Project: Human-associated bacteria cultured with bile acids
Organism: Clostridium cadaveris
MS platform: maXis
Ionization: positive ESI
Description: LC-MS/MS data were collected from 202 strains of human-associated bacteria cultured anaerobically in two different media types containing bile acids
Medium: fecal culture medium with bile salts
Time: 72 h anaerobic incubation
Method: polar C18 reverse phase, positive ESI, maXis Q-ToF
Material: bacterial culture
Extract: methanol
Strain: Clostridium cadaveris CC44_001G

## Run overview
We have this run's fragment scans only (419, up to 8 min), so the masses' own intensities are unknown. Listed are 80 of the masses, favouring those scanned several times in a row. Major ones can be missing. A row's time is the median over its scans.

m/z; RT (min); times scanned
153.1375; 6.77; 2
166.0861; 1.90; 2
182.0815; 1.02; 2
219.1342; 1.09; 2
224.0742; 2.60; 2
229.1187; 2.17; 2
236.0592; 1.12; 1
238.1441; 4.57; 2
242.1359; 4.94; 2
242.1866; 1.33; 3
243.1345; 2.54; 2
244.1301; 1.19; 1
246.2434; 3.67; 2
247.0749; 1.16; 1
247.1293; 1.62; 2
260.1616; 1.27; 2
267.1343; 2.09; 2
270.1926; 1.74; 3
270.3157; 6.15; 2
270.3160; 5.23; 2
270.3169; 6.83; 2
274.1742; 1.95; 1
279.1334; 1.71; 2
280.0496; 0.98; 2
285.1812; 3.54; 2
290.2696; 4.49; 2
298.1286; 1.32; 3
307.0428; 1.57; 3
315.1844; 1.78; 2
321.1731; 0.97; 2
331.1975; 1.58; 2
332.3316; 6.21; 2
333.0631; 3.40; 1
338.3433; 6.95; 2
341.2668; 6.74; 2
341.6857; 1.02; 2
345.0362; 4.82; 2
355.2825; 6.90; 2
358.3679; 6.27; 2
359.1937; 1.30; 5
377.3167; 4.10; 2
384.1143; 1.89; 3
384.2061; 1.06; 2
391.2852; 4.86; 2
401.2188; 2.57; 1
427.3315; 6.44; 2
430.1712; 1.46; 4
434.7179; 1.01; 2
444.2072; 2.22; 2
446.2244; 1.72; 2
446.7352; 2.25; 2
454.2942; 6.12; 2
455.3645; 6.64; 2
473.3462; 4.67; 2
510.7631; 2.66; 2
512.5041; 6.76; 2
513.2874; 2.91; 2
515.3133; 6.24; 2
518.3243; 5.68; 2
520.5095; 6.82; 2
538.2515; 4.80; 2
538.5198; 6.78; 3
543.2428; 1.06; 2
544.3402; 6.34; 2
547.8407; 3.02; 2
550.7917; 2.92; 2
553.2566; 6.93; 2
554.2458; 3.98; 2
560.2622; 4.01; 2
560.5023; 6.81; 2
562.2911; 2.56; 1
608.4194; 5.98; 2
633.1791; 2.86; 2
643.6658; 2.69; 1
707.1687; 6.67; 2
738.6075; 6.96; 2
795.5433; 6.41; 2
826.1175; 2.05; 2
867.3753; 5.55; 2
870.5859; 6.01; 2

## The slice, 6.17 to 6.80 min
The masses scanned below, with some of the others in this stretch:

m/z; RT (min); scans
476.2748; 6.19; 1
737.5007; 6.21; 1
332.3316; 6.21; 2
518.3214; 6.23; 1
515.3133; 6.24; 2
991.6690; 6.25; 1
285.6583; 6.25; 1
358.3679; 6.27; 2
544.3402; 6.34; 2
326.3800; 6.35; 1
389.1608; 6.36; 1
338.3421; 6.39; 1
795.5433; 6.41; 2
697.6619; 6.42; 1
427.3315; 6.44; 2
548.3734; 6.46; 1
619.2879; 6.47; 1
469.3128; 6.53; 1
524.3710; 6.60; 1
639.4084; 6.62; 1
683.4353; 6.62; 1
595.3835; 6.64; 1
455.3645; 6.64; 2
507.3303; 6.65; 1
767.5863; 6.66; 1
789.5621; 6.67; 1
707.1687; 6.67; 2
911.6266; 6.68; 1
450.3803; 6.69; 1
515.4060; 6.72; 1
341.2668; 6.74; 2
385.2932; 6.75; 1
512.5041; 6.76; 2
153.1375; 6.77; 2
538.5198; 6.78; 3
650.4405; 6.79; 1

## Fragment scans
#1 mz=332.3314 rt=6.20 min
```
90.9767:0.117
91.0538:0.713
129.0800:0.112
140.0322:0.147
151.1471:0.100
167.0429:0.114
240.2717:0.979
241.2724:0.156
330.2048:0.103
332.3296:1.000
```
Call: The ion is C23H42N+.

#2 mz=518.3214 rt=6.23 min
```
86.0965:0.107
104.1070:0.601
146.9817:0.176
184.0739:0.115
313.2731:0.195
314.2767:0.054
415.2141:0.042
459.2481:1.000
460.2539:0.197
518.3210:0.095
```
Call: [M+Na]+ of C24H50NO7P. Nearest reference: LPC 16:0; the fit is partial.
Peak assignments:
  86.0965 C5H12N+
  104.1070 C5H14NO+
  146.9817 C2H5NaO4P+
  313.2731 C19H37O3+
  459.2481 C21H41NaO7P+ (loss of C3H9N)
  518.3210 C24H50NNaO7P+ precursor

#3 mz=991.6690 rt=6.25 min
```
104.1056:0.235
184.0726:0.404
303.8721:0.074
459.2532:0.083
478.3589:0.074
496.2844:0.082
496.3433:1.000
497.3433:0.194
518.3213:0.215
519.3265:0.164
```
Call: Comes out with scan 2, and together they fit one molecule, C24H50NO7P, as [M+Na]+ there and [2M+H]+ here. The ion is then C48H101N2O14P2+.
Peak assignments:
  184.0726 C5H15NO4P+
  496.3433 C31H46NO4+

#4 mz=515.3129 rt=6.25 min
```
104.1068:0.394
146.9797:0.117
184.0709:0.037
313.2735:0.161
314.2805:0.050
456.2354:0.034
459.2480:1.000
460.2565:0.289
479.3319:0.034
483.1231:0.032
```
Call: Low-mass fragments fit 104.1068 C5H14NO+. Commonly read as 104.1068 (choline), though other structures fit. Formula candidates: C29H43N2O6+, score 0.11.

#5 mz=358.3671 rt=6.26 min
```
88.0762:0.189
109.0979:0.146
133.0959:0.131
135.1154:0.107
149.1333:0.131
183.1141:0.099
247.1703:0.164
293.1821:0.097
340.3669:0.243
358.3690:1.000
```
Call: Tentative composition C22H48NO2+. This scan alone may not settle the call.

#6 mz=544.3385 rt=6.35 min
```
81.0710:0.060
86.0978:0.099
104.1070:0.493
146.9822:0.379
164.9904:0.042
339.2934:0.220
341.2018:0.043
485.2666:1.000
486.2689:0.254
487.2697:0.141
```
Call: The ion is C26H52NNaO7P+.

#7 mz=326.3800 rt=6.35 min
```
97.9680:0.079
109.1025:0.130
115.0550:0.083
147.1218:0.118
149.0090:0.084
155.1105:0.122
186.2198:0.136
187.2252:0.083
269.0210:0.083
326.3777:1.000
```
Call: The ion is C22H48N+. This scan alone may not settle the call.

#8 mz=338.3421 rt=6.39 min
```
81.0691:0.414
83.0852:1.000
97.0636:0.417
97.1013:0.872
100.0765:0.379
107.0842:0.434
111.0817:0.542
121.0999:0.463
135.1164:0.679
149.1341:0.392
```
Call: Likely formula C22H43NO ([M+H]+, ion C22H44NO+). Estimated probability 0.96.
Peak assignments:
  81.0691 C6H9+
  83.0852 C6H11+
  97.1013 C7H13+
  100.0765 C5H10NO+
  135.1164 C10H15+

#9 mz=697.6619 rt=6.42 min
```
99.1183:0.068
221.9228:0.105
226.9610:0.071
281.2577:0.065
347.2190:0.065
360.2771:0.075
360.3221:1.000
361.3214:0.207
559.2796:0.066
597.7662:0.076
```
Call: Tentative composition C44H86N2NaO2+. This scan alone may not settle the call.

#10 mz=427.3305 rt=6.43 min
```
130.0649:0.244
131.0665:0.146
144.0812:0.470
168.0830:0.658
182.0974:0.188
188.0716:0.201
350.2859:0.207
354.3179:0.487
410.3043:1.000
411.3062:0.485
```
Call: Tentative composition C27H43N2O2+. This scan alone may not settle the call.

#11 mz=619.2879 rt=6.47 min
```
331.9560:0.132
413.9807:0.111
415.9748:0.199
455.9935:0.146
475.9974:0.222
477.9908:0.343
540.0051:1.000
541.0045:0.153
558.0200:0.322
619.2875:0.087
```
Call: Tentative composition C27H49NaO12P+. Another ion of the same compound would help confirm this. Much of the strong signal is not assigned to this ion.

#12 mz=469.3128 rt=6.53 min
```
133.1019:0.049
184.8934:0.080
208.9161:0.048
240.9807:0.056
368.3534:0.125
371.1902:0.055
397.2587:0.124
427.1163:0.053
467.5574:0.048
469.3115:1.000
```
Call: Low-mass fragments fit 133.1019 C10H13+.

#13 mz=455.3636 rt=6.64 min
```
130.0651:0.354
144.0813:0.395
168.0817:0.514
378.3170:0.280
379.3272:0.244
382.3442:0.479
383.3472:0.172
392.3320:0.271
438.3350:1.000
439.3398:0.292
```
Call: Tentative composition C29H47N2O2+. This scan alone may not settle the call. Estimated probability 0.78.
Peak assignments:
  130.0651 C9H8N+
  144.0813 C10H10N+
  168.0817 C12H10N+
  378.3170 C27H40N+ (loss of C2H7NO2)
  392.3320 C28H42N+ (loss of CH5NO2)
  438.3350 C29H44NO2+ (loss of NH3)

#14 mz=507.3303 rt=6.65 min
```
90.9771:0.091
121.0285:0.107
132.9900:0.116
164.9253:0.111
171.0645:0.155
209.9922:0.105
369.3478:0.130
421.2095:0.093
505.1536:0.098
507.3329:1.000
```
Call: Tentative composition C29H47O7+. This scan alone may not settle the call.

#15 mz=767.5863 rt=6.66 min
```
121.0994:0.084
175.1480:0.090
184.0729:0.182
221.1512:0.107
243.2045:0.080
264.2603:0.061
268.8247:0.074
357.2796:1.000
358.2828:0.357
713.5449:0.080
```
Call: Likely formula C48H78O7 ([M+H]+, ion C48H79O7+). Estimated probability 0.75. Class: Steroids and steroid derivatives. This scan alone may not settle the call.
Peak assignments:
  175.1480 C13H19+
  357.2796 C24H37O2+
Ranked candidates for C48H78O7 [M+H]+:
  12% CC(CCC(=O)OC1CCC2(C)C(C1)CC(O)C1C2CCC2(C)C(C(C)CCC(=O)O)CCC12)C1CCC2C3C(O)CC4CC(O)CCC4(C)C3CCC12C
  3% CC(CCC(=O)OC1CCC2(C)C(C1)CC(O)C1C2CCC2(C)C(C(C)CCC(=O)O)CCC12)C1CCC2C3CC(O)C4CC(O)CCC4(C)C3CCC12C
  85% other

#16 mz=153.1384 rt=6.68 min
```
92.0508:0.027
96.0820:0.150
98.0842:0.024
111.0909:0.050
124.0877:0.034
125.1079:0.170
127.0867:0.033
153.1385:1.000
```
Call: The ion is C9H17N2+. This scan alone may not settle the call.

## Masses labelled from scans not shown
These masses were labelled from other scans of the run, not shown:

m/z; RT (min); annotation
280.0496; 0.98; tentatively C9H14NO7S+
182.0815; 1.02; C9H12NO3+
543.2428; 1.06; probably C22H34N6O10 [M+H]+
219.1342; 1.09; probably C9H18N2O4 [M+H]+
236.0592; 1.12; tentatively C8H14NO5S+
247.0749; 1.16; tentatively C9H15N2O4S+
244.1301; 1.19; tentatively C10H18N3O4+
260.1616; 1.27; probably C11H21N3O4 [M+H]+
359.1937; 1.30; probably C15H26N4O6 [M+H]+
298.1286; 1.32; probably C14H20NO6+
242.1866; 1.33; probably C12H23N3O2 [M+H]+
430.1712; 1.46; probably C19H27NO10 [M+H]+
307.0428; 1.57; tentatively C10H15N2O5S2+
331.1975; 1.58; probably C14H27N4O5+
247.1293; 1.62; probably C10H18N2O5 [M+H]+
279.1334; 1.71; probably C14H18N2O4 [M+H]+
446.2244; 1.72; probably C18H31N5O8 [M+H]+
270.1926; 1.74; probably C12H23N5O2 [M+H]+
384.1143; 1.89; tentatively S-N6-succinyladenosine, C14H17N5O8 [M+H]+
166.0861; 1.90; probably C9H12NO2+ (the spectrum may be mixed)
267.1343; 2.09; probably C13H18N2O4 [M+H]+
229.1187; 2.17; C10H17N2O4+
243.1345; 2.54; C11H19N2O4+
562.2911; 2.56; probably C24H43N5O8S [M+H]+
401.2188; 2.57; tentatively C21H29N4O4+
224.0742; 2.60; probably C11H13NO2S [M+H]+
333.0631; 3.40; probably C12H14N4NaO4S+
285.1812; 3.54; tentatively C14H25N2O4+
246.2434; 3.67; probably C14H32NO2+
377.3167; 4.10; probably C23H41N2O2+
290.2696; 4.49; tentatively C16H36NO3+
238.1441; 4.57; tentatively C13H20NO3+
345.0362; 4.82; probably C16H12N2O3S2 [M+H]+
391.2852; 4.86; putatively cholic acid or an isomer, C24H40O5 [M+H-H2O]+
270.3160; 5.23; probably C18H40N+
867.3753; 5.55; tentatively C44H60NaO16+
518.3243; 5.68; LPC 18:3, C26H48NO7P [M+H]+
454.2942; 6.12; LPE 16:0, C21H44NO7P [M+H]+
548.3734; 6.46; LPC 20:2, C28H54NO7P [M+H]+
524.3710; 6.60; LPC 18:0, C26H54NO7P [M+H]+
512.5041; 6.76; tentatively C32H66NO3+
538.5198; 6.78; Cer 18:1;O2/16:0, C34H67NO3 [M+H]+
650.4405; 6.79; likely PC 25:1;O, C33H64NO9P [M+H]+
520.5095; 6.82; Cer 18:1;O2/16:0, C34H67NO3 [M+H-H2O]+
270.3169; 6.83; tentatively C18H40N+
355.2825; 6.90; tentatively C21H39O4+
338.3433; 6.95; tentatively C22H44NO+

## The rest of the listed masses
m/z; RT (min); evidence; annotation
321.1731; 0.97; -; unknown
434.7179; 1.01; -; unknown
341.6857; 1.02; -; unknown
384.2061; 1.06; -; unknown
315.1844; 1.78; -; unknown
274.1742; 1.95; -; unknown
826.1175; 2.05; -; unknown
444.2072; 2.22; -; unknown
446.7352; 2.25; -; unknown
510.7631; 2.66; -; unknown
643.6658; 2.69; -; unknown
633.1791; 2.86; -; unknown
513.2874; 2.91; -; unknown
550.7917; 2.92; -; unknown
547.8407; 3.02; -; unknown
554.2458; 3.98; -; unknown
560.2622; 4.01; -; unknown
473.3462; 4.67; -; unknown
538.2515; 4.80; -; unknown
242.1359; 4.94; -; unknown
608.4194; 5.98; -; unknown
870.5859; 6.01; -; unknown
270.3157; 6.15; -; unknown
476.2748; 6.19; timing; probably [M+Na]+ of the molecule that gives 454.2942 (LPE 16:0)
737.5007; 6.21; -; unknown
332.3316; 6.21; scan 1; probably C23H42N+
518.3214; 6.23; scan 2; tentatively LPC 16:0 or an isomer, C24H50NO7P [M+Na]+
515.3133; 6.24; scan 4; unknown
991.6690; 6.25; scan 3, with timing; probably [2M+H]+ of the molecule that gives 518.3214 (tentatively LPC 16:0 or an isomer)
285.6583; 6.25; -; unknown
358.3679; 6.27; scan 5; tentatively C22H48NO2+
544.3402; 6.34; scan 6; probably C26H52NNaO7P+
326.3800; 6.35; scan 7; probably C22H48N+
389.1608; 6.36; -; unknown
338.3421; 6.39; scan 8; probably C22H43NO [M+H]+
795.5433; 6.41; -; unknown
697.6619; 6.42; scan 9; tentatively C44H86N2NaO2+
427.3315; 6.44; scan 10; tentatively C27H43N2O2+
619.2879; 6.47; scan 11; tentatively C27H49NaO12P+ (the spectrum may be mixed)
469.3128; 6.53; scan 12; unknown
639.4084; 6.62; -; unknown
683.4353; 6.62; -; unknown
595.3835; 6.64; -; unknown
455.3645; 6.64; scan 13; tentatively C29H47N2O2+
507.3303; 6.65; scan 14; tentatively C29H47O7+
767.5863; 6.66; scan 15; probably C48H78O7 [M+H]+
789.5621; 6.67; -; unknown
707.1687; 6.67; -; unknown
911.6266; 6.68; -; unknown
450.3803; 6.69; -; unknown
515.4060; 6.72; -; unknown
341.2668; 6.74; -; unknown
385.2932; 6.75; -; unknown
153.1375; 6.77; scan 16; probably C9H17N2+
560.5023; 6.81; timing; probably [M+Na]+ of the molecule that gives 538.5198 (Cer 18:1;O2/16:0)
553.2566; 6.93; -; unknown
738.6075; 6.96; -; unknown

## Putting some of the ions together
- At 6.12 min, 2 masses probably come from one molecule, LPE 16:0 (C21H44NO7P): 454.2942 [M+H]+ and 476.2748 [M+Na]+.
- At 6.23 min, 2 masses probably come from one molecule, tentatively LPC 16:0 or an isomer (C24H50NO7P): 518.3214 [M+Na]+ and 991.6690 [2M+H]+.
- At 6.78 min, 2 masses probably come from one molecule, Cer 18:1;O2/16:0 (C34H67NO3): 538.5198 [M+H]+ and 560.5023 [M+Na]+.